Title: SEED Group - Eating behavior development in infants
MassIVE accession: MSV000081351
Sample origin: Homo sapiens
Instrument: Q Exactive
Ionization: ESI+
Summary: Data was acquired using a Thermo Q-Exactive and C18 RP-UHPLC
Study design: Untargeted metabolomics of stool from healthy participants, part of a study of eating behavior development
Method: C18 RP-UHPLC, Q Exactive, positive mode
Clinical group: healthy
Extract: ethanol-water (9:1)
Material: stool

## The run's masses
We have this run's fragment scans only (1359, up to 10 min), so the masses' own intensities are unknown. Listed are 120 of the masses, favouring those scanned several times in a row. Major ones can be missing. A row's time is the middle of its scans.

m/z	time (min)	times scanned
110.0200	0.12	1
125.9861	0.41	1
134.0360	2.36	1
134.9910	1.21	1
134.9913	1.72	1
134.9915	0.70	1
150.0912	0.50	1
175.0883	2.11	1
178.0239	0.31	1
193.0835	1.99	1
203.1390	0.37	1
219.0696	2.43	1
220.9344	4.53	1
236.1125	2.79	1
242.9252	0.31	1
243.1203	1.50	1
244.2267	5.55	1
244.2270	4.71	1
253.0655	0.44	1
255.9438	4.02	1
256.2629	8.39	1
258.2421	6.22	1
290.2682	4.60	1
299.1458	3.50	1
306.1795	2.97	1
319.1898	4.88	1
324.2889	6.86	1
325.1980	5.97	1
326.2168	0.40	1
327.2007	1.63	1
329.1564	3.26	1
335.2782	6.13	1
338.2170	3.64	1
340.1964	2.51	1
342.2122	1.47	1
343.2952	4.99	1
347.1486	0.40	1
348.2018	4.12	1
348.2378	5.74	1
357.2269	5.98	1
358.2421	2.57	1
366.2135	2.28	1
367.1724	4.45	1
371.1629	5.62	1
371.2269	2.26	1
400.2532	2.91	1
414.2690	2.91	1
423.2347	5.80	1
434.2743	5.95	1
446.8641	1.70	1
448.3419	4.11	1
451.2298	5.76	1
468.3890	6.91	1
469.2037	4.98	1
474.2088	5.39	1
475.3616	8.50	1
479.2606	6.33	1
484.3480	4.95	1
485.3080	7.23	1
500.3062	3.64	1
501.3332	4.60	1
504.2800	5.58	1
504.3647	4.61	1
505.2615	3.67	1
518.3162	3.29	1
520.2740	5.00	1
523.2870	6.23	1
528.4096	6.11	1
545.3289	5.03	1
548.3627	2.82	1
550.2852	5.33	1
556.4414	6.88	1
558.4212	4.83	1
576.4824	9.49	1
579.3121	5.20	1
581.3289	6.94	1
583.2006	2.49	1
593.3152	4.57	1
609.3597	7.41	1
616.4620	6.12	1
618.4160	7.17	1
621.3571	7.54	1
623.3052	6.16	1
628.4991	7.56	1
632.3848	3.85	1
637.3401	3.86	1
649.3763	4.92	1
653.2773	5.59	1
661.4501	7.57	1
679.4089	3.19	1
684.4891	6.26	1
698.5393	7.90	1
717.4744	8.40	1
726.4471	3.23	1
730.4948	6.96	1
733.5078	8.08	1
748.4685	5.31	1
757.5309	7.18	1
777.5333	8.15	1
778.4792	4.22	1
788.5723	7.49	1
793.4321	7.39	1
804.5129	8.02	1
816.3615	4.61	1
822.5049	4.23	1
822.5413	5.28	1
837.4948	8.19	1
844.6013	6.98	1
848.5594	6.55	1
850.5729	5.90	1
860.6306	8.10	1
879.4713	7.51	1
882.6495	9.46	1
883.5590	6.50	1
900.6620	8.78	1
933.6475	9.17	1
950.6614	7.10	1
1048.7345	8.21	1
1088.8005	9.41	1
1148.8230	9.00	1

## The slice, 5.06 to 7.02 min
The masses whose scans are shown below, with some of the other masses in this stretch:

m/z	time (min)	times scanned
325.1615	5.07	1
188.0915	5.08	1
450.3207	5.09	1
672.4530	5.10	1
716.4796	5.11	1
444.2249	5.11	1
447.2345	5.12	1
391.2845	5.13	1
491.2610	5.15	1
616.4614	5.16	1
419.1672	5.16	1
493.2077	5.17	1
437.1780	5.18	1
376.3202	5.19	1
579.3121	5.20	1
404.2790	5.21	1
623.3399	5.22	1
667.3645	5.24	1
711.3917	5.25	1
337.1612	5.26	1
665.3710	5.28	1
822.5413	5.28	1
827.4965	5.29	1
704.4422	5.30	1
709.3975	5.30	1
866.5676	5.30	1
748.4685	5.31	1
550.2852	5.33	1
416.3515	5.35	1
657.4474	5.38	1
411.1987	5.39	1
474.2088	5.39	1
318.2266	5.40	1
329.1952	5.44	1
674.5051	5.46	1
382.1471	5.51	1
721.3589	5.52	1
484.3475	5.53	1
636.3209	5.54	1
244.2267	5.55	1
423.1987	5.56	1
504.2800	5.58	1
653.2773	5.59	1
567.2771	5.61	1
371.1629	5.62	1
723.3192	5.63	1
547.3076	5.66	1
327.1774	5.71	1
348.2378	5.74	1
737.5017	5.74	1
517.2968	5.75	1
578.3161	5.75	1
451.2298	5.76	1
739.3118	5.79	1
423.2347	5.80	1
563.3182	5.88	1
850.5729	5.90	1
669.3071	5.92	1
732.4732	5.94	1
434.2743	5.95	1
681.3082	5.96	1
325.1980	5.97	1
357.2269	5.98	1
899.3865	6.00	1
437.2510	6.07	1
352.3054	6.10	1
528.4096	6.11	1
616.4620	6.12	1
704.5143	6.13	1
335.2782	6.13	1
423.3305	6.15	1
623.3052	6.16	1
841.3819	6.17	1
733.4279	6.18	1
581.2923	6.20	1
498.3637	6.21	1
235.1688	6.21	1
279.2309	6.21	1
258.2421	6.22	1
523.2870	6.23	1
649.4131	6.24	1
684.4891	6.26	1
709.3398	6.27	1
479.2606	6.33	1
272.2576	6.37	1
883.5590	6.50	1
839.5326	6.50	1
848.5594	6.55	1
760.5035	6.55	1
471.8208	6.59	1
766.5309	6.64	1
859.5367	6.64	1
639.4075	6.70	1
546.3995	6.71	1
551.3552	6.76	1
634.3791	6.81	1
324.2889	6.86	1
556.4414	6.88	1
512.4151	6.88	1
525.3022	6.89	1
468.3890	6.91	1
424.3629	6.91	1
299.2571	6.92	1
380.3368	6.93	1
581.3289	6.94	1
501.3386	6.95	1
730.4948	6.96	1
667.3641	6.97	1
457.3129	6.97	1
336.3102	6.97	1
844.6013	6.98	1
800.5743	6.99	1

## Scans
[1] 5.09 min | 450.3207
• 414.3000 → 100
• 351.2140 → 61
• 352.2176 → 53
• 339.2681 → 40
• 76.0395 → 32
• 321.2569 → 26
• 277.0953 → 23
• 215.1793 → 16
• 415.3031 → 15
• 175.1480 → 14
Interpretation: Neutral losses: 2 H2O to 414.3000. [M+H]+ of C26H43NO5; best candidate, uncertain: glycodeoxycholic acid, CC(CCC(=O)NCC(=O)O)C1CCC2C3CCC4CC(O)CCC4(C)C3CC(O)C12C. Likely class: Steroids and steroid derivatives.
Ranked candidates for C26H43NO5 [M+H]+: 0.63 glycodeoxycholic acid, CC(CCC(=O)NCC(=O)O)C1CCC2C3CCC4CC(O)CCC4(C)C3CC(O)C12C | 0.04 Glycoursodeoxycholic acid, CC(CCC(=O)NCC(=O)O)C1CCC2C3C(O)CC4CC(O)CCC4(C)C3CCC12C | 0.33 other

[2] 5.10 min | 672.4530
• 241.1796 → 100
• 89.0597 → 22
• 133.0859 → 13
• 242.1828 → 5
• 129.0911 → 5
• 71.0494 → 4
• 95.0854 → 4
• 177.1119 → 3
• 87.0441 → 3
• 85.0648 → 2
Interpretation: Assigned ions: 241.1796 C14H25O3+, 129.0911 C7H13O2+, 89.0597 C4H9O2+, 71.0494 C4H7O+. C32H66NO13+; most likely C32H62O13 as [M+NH4]+. No structure assigned.

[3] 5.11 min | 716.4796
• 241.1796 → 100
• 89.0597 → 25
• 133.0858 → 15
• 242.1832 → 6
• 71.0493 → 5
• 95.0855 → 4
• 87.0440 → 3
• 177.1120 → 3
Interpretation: C34H70NO14+; most likely C34H66O14 as [M+NH4]+. No structure assigned.

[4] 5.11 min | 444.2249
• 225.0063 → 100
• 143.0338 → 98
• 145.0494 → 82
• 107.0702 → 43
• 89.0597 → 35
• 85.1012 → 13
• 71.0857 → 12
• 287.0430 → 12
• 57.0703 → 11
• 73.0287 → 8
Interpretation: C18H38NO9S+; most likely C18H34O9S as [M+NH4]+. No structure assigned. Likely class: Fatty Acyls.
Ranked candidates for C18H34O9S [M+NH4]+: 0.08 CCCCCCCCCCOCCOCCOC(=O)CC(C(=O)O)S(=O)(=O)O (in silico) | 0.05 CCCCCCCCCCOCCOCCOC(=O)C(CC(=O)O)S(=O)(=O)O (in silico) | 0.87 other

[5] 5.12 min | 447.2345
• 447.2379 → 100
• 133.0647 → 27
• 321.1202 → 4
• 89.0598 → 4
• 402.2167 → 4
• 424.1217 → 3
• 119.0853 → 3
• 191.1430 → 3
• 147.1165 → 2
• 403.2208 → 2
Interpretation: Fragments with one fitting formula: 147.1165 C11H15+, 119.0853 C9H11+, 89.0598 C4H9O2+. No confident formula. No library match.

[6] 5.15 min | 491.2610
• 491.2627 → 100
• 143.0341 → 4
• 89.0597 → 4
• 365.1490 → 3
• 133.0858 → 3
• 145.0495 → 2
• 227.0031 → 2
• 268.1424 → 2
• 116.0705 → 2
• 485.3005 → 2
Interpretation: Fragments with one fitting formula: 116.0705 C5H10NO2+, 89.0597 C4H9O2+. No confident formula. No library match.

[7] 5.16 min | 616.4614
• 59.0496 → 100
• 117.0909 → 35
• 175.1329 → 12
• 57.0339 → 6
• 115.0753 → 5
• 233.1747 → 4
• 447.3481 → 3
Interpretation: [M+NH4]+ of C30H62O11, probably PPG (10), CC(O)COC(C)COC(C)COC(C)COC(C)COC(C)COC(C)COC(C)COC(C)COC(C)CO. Likely class: Organooxygen compounds.
Ranked candidates for C30H62O11 [M+NH4]+: 0.81 PPG (10), CC(O)COC(C)COC(C)COC(C)COC(C)COC(C)COC(C)COC(C)COC(C)COC(C)CO | 0.06 CC(O)COC(C)COC(C)COC(C)COC(C)COCC(C)OCC(C)OCC(C)OCC(C)OCC(C)O | 0.13 other

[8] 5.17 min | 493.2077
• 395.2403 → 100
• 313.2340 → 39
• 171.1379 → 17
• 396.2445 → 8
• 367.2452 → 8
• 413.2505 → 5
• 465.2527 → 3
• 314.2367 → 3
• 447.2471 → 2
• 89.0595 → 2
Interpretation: Peaks explained: 395.2403 C20H36NaO6+, 313.2340 C16H34NaO4+, 171.1379 C10H19O2+. C20H38NaO10S+; most likely C20H38O10S as [M+Na]+. No structure assigned.

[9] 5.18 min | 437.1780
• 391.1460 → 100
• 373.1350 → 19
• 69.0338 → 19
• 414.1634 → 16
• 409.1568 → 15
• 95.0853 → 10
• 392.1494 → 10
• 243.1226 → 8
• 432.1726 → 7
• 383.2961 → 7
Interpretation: Fragments with one fitting formula: 95.0853 C7H11+, 69.0338 C4H5O+. No confident formula. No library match.

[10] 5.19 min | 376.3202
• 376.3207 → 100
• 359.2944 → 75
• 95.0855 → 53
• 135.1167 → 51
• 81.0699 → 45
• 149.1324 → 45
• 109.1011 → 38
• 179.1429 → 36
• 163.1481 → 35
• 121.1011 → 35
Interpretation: Ion formula C24H42NO2+; adduct and structure open. Likely class: Steroids and steroid derivatives.

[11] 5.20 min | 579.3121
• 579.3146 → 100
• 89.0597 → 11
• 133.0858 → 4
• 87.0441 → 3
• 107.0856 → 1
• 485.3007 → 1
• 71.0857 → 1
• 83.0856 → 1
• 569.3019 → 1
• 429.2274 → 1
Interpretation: Fragments with one fitting formula: 107.0856 C8H11+, 89.0597 C4H9O2+, 87.0441 C4H7O2+, 83.0856 C6H11+, 71.0857 C5H11+. No confident formula. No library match.

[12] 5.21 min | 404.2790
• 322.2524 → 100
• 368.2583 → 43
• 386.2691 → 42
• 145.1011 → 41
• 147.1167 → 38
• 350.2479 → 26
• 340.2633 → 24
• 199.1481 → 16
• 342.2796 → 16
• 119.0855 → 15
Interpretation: Fragment formulas: 368.2583 C24H34NO2+, 322.2524 C23H32N+. C24H38NO4+; most likely C24H37NO4 as [M+H]+. No structure assigned. Likely class: Steroids and steroid derivatives.

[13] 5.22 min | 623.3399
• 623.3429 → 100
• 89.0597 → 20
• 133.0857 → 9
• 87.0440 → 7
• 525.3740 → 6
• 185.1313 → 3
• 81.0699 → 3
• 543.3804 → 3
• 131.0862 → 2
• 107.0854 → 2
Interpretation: Fragments with one fitting formula: 131.0862 C10H11+, 107.0854 C8H11+, 89.0597 C4H9O2+, 87.0440 C4H7O2+, 81.0699 C6H9+. No confident formula. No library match.

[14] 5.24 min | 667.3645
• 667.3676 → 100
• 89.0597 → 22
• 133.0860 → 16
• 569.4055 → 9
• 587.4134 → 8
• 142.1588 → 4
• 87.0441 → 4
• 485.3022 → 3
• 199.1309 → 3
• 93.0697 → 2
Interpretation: Fragments with one fitting formula: 142.1588 C9H20N+, 93.0697 C7H9+, 89.0597 C4H9O2+, 87.0441 C4H7O2+. No confident formula. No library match.

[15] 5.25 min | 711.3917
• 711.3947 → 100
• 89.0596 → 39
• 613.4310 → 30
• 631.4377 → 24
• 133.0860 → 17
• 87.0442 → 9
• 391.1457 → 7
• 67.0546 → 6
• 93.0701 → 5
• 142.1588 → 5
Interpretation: Ion formula probably C32H64KO14+. Another ion of the same compound would help confirm this.

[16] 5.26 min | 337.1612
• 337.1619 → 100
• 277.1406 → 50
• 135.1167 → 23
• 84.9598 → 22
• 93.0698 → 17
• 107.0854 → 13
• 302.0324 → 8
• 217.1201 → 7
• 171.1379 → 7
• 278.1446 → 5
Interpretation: Neutral losses: C2H4O2 to 277.1406. C16H26NaO6+; most likely C16H26O6 as [M+Na]+. No structure assigned.
Ranked candidates for C16H26O6 [M+Na]+: 0.24 CC(=O)OCC(C)C1CC(OC(C)=O)C(C)C1COC(C)=O | 0.11 CC(=O)OCC1(C)CCCC(OC(C)=O)C1(C)COC(C)=O | 0.08 CC(=O)OC1CC(C)(C(C)C)CC(OC(C)=O)C1OC(C)=O | 0.08 CC(=O)OCC(OC(C)=O)C(C)(C)C(C=C(C)C)OC(C)=O | 0.49 other

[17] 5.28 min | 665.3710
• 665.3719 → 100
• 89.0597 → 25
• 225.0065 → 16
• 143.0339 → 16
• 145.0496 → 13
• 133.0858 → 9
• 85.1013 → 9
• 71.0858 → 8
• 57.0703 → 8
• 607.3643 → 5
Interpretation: C30H58NaO14+; most likely C30H58O14 as [M+Na]+. No structure assigned.
Ranked candidates for C30H58O14 [M+Na]+: 0.38 CCCCCCCC(=O)OCCOCCOCCOCCOCCOCCOCCOCCOCCOCCOCC(=O)O | 0.13 CCCCC(CC)C(=O)OCCOCCOCCOCCOCCOCCOCCOCCOCCOCCOCC(=O)O | 0.49 other

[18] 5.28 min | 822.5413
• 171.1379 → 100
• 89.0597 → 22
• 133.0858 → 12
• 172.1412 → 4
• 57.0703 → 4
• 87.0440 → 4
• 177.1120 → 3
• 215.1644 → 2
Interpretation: [M+NH4]+ of C38H76O17, probably CCCCCCCC(=O)OCCOCCOCCOCCOCCOCCOCCOCCOCCOCCOCCOCCOCCOCCOCCO. Likely class: Fatty Acyls.
Ranked candidates for C38H76O17 [M+NH4]+: 0.73 CCCCCCCC(=O)OCCOCCOCCOCCOCCOCCOCCOCCOCCOCCOCCOCCOCCOCCOCCO | 0.04 CCCCC(CC)C(=O)OCCOCCOCCOCCOCCOCCOCCOCCOCCOCCOCCOCCOCCOCCOCCO | 0.23 other

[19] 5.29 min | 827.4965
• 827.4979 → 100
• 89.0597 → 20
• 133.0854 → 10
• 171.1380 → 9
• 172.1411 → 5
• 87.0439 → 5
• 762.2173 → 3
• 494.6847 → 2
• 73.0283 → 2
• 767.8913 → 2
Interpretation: Comes out with scan 18, and the two masses fit one molecule, C38H76O17, as [M+NH4]+ there and [M+Na]+ here. [M+Na]+ of C38H76O17; best candidate, uncertain: CCCCCCCC(=O)OCCOCCOCCOCCOCCOCCOCCOCCOCCOCCOCCOCCOCCOCCOCCO. Likely class: Fatty Acyls. Another ion of the same compound would help confirm this.

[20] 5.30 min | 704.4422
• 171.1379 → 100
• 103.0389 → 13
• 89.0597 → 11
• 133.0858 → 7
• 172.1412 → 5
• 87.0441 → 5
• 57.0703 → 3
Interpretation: [M+NH4]+ of C32H62O15; best candidate, uncertain: CCCCCCCC(=O)OCCOCCOCCOCCOCCOCCOCCOCCOCCOCCOCCOCC(=O)O. Likely class: Carboxylic acids and derivatives.
Ranked candidates for C32H62O15 [M+NH4]+: 0.54 CCCCCCCC(=O)OCCOCCOCCOCCOCCOCCOCCOCCOCCOCCOCCOCC(=O)O | 0.03 CCCCCCCC(=O)OCCOC(=O)COCCOCCOCCOCCOCCOCCOCCOCCOCCOCCO (in silico) | 0.43 other

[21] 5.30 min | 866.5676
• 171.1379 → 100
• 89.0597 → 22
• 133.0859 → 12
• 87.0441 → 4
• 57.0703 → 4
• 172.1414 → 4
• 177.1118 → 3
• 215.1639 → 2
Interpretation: [M+NH4]+ of C40H80O18, probably CCCCCCCC(=O)OCCOCCOCCOCCOCCOCCOCCOCCOCCOCCOCCOCCOCCOCCOCCOCCO. Likely class: Fatty Acyls.
Ranked candidates for C40H80O18 [M+NH4]+: 0.73 CCCCCCCC(=O)OCCOCCOCCOCCOCCOCCOCCOCCOCCOCCOCCOCCOCCOCCOCCOCCO | 0.27 other

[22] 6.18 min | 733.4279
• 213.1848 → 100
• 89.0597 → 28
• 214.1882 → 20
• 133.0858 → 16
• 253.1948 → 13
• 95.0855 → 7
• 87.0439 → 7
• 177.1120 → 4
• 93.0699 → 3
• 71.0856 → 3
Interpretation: Fragments with one fitting formula: 95.0855 C7H11+, 89.0597 C4H9O2+, 87.0439 C4H7O2+. Candidate ion formulas, none certain: C37H66O12P+, score 0.10. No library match.

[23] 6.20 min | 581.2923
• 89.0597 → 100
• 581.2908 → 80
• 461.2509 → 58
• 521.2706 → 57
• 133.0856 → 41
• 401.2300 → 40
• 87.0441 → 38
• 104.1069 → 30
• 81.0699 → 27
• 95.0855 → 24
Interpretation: Neutral losses: C2H4O2 to 521.2706, C6H12O6 to 401.2300. Fragments with one fitting formula: 104.1069 C5H14NO+, 95.0855 C7H11+, 89.0597 C4H9O2+, 87.0441 C4H7O2+, 81.0699 C6H9+. No confident formula. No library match.

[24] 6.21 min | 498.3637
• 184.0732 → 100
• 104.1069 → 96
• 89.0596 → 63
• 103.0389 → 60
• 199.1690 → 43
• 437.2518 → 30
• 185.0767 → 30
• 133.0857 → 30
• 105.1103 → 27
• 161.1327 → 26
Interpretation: Fragments with one fitting formula: 161.1327 C12H17+, 104.1069 C5H14NO+, 103.0389 C4H7O3+, 89.0596 C4H9O2+. No confident formula. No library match.

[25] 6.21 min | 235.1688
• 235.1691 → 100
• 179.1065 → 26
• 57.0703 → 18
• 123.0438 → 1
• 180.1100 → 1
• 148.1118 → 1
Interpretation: Neutral losses: C4H8 to 179.1065. Assigned product ions: 179.1065 C11H15O2+, 123.0438 C7H7O2+, 57.0703 C4H9+. [M+H]+ of C15H22O2, probably 3,5-Ditert-butyl-4-hydroxybenzaldehyde, CC(C)(C)c1cc(C=O)cc(C(C)(C)C)c1O.
Ranked candidates for C15H22O2 [M+H]+: 0.88 3,5-Ditert-butyl-4-hydroxybenzaldehyde, CC(C)(C)c1cc(C=O)cc(C(C)(C)C)c1O | 0.06 3,5-Di-tert-butylsalicylaldehyde, CC(C)(C)c1cc(C=O)c(O)c(C(C)(C)C)c1 | 0.06 other

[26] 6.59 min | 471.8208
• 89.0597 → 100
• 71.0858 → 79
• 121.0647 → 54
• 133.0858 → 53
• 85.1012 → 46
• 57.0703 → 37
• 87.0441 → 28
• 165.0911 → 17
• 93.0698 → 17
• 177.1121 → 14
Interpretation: Fragments with one fitting formula: 89.0597 C4H9O2+, 87.0441 C4H7O2+, 85.1012 C6H13+, 71.0858 C5H11+, 57.0703 C4H9+. No confident formula. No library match.

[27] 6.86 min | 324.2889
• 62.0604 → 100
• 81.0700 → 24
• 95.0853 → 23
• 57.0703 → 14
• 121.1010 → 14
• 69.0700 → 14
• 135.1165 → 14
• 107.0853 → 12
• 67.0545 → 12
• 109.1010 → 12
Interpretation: Tentatively the lipid NAE 18:2 (C20H37NO2, [M+H]+).

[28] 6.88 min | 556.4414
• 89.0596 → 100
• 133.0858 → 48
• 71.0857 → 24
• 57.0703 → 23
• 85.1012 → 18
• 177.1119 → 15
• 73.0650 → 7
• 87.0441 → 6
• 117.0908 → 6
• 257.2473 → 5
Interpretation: Likely Octaethylene glycol monododecyl ether, CCCCCCCCCCCCOCCOCCOCCOCCOCCOCCOCCOCCO or a close isomer (C28H58O9, [M+NH4]+). Likely class: Organooxygen compounds.

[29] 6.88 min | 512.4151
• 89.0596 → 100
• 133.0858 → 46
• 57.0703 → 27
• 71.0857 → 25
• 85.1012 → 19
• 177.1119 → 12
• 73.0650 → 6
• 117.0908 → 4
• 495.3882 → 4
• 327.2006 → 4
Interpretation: [M+NH4]+ of C26H54O8; a weak lead is Dodecylheptaglycol, CCCCCCCCCCCCOCCOCCOCCOCCOCCOCCOCCO or something close to it. Likely class: Organooxygen compounds.

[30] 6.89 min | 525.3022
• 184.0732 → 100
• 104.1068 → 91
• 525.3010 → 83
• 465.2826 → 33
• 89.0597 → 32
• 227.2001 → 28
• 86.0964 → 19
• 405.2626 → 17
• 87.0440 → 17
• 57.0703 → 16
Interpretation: Neutral losses: C2H4O2 to 465.2826. Fragments with one fitting formula: 104.1068 C5H14NO+, 89.0597 C4H9O2+, 87.0440 C4H7O2+, 86.0964 C5H12N+, 57.0703 C4H9+. No confident formula. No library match.

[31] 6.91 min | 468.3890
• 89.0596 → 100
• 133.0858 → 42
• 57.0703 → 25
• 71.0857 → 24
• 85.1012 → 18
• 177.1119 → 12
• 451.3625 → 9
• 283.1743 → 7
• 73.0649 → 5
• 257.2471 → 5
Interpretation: [M+NH4]+ of C24H50O7; a weak lead is Hexaethylene glycol monododecyl ether, CCCCCCCCCCCCOCCOCCOCCOCCOCCOCCO or something close to it. Likely class: Organooxygen compounds.

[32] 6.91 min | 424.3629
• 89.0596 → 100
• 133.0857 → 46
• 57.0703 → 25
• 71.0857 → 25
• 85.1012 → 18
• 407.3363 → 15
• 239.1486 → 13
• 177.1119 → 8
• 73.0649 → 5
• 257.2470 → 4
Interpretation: Neutral losses: NH3 to 407.3363. Fragments: 71.0857 C5H11+, 57.0703 C4H9+. [M+NH4]+ of C22H46O6; a weak lead is Laureth-5, CCCCCCCCCCCCOCCOCCOCCOCCOCCO or something close to it. Likely class: Organooxygen compounds.

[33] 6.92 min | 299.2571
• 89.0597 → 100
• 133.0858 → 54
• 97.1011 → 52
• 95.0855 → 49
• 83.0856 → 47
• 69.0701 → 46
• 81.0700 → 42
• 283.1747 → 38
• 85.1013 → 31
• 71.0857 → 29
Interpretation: Peaks explained: 97.1011 C7H13+, 95.0855 C7H11+, 83.0856 C6H11+. C18H35O3+; most likely C18H34O3 as [M+H]+. No structure assigned.
Ranked candidates for C18H34O3 [M+H]+: 0.06 FA 18:1+1O, CCCCCCCCC1OC1CCCCCCCC(=O)O | 0.04 10-Oxooctadecanoic acid, CCCCCCCCC(=O)CCCCCCCCC(=O)O | 0.90 other

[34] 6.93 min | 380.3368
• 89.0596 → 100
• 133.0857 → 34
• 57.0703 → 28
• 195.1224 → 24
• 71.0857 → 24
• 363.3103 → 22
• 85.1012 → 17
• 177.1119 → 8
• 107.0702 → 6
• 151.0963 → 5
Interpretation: Neutral losses: NH3 to 363.3103. Fragment formulas: 363.3103 C20H43O5+, 195.1224 C8H19O5+, 107.0702 C4H11O3+, 85.1012 C6H13+, 71.0857 C5H11+, 57.0703 C4H9+. Likely 3,6,9,12-Tetraoxatetracosan-1-ol, CCCCCCCCCCCCOCCOCCOCCOCCO or a close isomer (C20H42O5, [M+NH4]+). Likely class: Organooxygen compounds.

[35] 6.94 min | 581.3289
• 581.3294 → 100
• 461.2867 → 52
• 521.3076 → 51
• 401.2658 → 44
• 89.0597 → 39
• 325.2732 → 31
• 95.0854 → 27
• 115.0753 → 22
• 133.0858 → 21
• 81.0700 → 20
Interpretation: Neutral losses: C2H4O2 to 521.3076, C6H12O6 to 401.2658. Ion formula probably C29H50NaO10+. Another ion of the same compound would help confirm this.

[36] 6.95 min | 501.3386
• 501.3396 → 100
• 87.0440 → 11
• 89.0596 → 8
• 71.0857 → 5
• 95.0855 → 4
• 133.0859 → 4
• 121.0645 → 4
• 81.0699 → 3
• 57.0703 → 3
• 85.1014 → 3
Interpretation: Fragments with one fitting formula: 95.0855 C7H11+, 89.0596 C4H9O2+, 87.0440 C4H7O2+, 81.0699 C6H9+, 71.0857 C5H11+. No confident formula. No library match.

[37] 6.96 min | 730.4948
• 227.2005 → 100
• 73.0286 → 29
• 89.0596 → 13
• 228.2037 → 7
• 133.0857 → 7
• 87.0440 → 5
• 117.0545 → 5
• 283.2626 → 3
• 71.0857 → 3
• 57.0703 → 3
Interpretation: [M+NH4]+ of C35H68O14; a weak lead is CCCCCCCCCCCC(=O)OCCOCCOCCOCCOCCOCCOCCOCCOCCOCCOCCC(=O)O or something close to it.
Ranked candidates for C35H68O14 [M+NH4]+: 0.35 CCCCCCCCCCCC(=O)OCCOCCOCCOCCOCCOCCOCCOCCOCCOCCOCCC(=O)O | 0.18 CCCCCCCCCCCC(=O)OCCOCCOCCOCCOCCOCCOCCOCCOCCOCCOCC(=O)OC | 0.47 other

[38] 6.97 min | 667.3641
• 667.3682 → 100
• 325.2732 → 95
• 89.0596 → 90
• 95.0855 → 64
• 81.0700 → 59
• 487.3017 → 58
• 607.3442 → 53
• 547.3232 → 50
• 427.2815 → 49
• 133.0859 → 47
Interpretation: Neutral losses: C2H4O2 to 607.3442, C6H12O6 to 487.3017. Fragments with one fitting formula: 95.0855 C7H11+, 89.0596 C4H9O2+, 81.0700 C6H9+. No confident formula. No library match.

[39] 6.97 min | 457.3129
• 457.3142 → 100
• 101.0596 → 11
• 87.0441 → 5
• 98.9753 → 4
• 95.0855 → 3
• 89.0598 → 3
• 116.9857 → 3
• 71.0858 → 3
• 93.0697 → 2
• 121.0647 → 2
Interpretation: Fragments with one fitting formula: 95.0855 C7H11+, 93.0697 C7H9+, 89.0598 C4H9O2+, 87.0441 C4H7O2+, 71.0858 C5H11+. No confident formula. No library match.

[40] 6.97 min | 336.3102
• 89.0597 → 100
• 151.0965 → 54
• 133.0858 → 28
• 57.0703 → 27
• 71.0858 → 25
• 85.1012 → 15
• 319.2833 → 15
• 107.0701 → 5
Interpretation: Neutral losses: NH3 to 319.2833. Fragments: 151.0965 C6H15O4+, 85.1012 C6H13+, 71.0858 C5H11+, 57.0703 C4H9+. Likely Triethylene Glycol Monododecyl Ether, CCCCCCCCCCCCOCCOCCOCCO or a close isomer (C18H38O4, [M+NH4]+). Likely class: Organooxygen compounds.

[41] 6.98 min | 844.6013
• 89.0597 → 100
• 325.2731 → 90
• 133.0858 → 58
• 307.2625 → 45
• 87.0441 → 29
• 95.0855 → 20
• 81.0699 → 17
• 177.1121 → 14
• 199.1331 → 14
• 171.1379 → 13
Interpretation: Fragments with one fitting formula: 95.0855 C7H11+, 89.0597 C4H9O2+, 87.0441 C4H7O2+, 81.0699 C6H9+. No confident formula. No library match.

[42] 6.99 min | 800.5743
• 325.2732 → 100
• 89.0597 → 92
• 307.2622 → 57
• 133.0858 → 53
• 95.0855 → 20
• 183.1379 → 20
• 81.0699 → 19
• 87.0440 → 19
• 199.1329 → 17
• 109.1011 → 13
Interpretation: Ion formula probably C40H82NO14+.
Ranked candidates for C40H78O14 [M+NH4]+: 0.19 CCCCCCC(O)CC=CCCCCCCCC(=O)OCCOCCOCCOCCOCCOCCOCCOCCOCCOCCOCCO (in silico) | 0.81 other

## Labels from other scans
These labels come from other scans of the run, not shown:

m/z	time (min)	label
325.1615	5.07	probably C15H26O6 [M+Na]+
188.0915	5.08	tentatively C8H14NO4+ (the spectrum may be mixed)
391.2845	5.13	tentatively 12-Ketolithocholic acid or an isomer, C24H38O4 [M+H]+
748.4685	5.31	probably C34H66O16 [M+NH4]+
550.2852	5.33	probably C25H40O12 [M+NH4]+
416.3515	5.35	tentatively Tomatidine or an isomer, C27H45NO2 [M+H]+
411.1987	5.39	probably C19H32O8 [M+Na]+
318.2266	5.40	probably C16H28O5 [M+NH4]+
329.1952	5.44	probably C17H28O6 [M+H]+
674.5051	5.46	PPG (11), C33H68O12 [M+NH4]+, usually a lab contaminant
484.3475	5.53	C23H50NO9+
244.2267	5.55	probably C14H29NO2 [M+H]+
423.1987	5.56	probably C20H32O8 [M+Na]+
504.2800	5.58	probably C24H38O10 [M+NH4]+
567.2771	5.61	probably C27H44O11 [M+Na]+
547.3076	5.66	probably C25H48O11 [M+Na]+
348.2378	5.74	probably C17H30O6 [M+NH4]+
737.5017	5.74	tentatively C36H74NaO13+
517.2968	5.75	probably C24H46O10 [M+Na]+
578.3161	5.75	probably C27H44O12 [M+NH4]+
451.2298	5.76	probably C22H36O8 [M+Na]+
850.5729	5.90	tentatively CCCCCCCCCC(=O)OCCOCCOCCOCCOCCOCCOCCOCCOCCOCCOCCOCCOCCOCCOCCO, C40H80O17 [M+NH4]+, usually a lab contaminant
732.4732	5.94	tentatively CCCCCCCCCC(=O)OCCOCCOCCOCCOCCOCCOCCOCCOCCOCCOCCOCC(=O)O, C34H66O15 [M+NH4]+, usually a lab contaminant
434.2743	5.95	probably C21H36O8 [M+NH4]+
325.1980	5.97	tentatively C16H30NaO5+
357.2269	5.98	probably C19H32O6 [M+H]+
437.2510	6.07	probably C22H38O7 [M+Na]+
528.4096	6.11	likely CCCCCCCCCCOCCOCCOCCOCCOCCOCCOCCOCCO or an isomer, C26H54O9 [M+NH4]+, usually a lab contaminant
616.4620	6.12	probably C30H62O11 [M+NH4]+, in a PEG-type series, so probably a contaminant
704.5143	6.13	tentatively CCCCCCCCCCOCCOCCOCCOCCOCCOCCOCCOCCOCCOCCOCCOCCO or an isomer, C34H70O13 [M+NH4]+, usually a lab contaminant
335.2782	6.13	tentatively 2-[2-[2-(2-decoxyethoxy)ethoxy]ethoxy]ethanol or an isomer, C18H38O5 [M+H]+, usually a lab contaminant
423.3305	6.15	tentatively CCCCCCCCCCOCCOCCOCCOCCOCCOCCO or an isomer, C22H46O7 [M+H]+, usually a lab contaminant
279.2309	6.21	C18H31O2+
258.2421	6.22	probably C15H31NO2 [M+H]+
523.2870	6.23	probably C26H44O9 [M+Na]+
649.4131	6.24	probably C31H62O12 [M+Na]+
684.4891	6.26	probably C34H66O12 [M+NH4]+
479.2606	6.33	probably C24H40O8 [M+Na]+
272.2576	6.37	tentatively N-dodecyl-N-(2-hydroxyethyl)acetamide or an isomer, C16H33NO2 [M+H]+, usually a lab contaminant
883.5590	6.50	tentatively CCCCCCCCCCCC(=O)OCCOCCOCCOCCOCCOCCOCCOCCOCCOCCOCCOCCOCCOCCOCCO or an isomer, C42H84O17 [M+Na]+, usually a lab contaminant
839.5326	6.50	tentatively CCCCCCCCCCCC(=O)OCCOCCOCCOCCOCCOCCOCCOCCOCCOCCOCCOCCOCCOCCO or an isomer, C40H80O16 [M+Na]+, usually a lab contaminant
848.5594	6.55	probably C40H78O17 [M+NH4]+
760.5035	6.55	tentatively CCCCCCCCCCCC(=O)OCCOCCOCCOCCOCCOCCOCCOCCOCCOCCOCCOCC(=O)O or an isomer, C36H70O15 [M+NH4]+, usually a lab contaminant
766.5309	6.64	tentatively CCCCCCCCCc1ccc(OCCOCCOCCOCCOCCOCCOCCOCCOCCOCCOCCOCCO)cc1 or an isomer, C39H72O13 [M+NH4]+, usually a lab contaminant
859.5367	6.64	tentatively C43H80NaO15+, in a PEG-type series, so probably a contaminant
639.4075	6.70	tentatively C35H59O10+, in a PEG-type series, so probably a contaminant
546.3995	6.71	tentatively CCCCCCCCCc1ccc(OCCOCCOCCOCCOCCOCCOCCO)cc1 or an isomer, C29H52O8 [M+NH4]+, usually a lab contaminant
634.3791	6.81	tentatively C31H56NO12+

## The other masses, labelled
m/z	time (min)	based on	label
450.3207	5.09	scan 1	tentatively glycodeoxycholic acid, C26H43NO5 [M+H]+
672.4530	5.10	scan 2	probably C32H62O13 [M+NH4]+
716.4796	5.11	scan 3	probably C34H66O14 [M+NH4]+
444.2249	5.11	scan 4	probably C18H34O9S [M+NH4]+
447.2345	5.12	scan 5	no label
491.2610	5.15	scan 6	no label
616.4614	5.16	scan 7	likely PPG (10), C30H62O11 [M+NH4]+, usually a lab contaminant
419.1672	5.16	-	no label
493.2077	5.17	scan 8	probably C20H38O10S [M+Na]+
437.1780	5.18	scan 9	no label
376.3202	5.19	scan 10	C24H42NO2+
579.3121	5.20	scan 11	no label
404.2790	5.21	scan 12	probably C24H37NO4 [M+H]+
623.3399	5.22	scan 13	no label
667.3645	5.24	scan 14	no label
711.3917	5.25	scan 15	tentatively C32H64KO14+
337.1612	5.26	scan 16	probably C16H26O6 [M+Na]+
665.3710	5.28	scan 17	probably C30H58O14 [M+Na]+
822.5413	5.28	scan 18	likely CCCCCCCC(=O)OCCOCCOCCOCCOCCOCCOCCOCCOCCOCCOCCOCCOCCOCCOCCO, C38H76O17 [M+NH4]+, usually a lab contaminant
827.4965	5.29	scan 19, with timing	probably [M+Na]+ of the molecule that gives 822.5413 (C38H76O17), usually a lab contaminant
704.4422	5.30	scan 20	tentatively CCCCCCCC(=O)OCCOCCOCCOCCOCCOCCOCCOCCOCCOCCOCCOCC(=O)O, C32H62O15 [M+NH4]+, usually a lab contaminant
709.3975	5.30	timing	probably [M+Na]+ of the molecule that gives 704.4422 (C32H62O15), usually a lab contaminant
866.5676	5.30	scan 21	likely CCCCCCCC(=O)OCCOCCOCCOCCOCCOCCOCCOCCOCCOCCOCCOCCOCCOCCOCCOCCO, C40H80O18 [M+NH4]+, usually a lab contaminant
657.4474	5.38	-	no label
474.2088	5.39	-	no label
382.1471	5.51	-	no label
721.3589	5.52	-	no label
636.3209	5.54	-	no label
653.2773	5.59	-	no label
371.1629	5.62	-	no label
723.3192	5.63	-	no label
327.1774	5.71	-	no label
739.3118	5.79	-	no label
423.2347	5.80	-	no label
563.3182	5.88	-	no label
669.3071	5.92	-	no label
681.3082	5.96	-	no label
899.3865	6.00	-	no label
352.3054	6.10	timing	probably [M+NH4]+ of the molecule that gives 335.2782 (C18H38O5), usually a lab contaminant
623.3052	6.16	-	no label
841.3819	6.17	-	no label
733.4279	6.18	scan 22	no label
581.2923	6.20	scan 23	no label
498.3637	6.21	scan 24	no label
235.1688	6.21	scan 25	likely 3,5-Ditert-butyl-4-hydroxybenzaldehyde, C15H22O2 [M+H]+, usually a lab contaminant
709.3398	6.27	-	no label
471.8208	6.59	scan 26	no label
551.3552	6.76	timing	probably [M+Na]+ of the molecule that gives 546.3995 (tentatively CCCCCCCCCc1ccc(OCCOCCOCCOCCOCCOCCOCCO)cc1 or an isomer), usually a lab contaminant
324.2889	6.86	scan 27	tentatively NAE 18:2, C20H37NO2 [M+H]+
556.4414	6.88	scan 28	likely Octaethylene glycol monododecyl ether or an isomer, C28H58O9 [M+NH4]+, usually a lab contaminant
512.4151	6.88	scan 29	tentatively Dodecylheptaglycol or an isomer, C26H54O8 [M+NH4]+, usually a lab contaminant
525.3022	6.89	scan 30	no label
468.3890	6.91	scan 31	tentatively Hexaethylene glycol monododecyl ether or an isomer, C24H50O7 [M+NH4]+, usually a lab contaminant
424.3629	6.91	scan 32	tentatively Laureth-5 or an isomer, C22H46O6 [M+NH4]+, usually a lab contaminant
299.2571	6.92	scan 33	probably C18H34O3 [M+H]+
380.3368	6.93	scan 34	likely 3,6,9,12-Tetraoxatetracosan-1-ol or an isomer, C20H42O5 [M+NH4]+, usually a lab contaminant
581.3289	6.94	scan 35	tentatively C29H50NaO10+
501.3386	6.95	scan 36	no label
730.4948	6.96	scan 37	tentatively CCCCCCCCCCCC(=O)OCCOCCOCCOCCOCCOCCOCCOCCOCCOCCOCCC(=O)O or an isomer, C35H68O14 [M+NH4]+, usually a lab contaminant
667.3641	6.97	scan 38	no label
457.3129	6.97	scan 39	no label
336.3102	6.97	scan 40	likely Triethylene Glycol Monododecyl Ether or an isomer, C18H38O4 [M+NH4]+, usually a lab contaminant
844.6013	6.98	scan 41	no label
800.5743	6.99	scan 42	tentatively C40H82NO14+

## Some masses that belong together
- At 5.28 min, 2 masses probably come from one molecule, likely CCCCCCCC(=O)OCCOCCOCCOCCOCCOCCOCCOCCOCCOCCOCCOCCOCCOCCOCCO (C38H76O17), usually a lab contaminant: 822.5413 [M+NH4]+ and 827.4965 [M+Na]+.
- At 5.30 min, 2 masses probably come from one molecule, tentatively CCCCCCCC(=O)OCCOCCOCCOCCOCCOCCOCCOCCOCCOCCOCCOCC(=O)O (C32H62O15), usually a lab contaminant: 704.4422 [M+NH4]+ and 709.3975 [M+Na]+.
- At 6.13 min, 2 masses probably come from one molecule, tentatively 2-[2-[2-(2-decoxyethoxy)ethoxy]ethoxy]ethanol or an isomer (C18H38O5), usually a lab contaminant: 335.2782 [M+H]+ and 352.3054 [M+NH4]+.
- At 6.71 min, 2 masses probably come from one molecule, tentatively CCCCCCCCCc1ccc(OCCOCCOCCOCCOCCOCCOCCO)cc1 or an isomer (C29H52O8), usually a lab contaminant: 546.3995 [M+NH4]+ and 551.3552 [M+Na]+.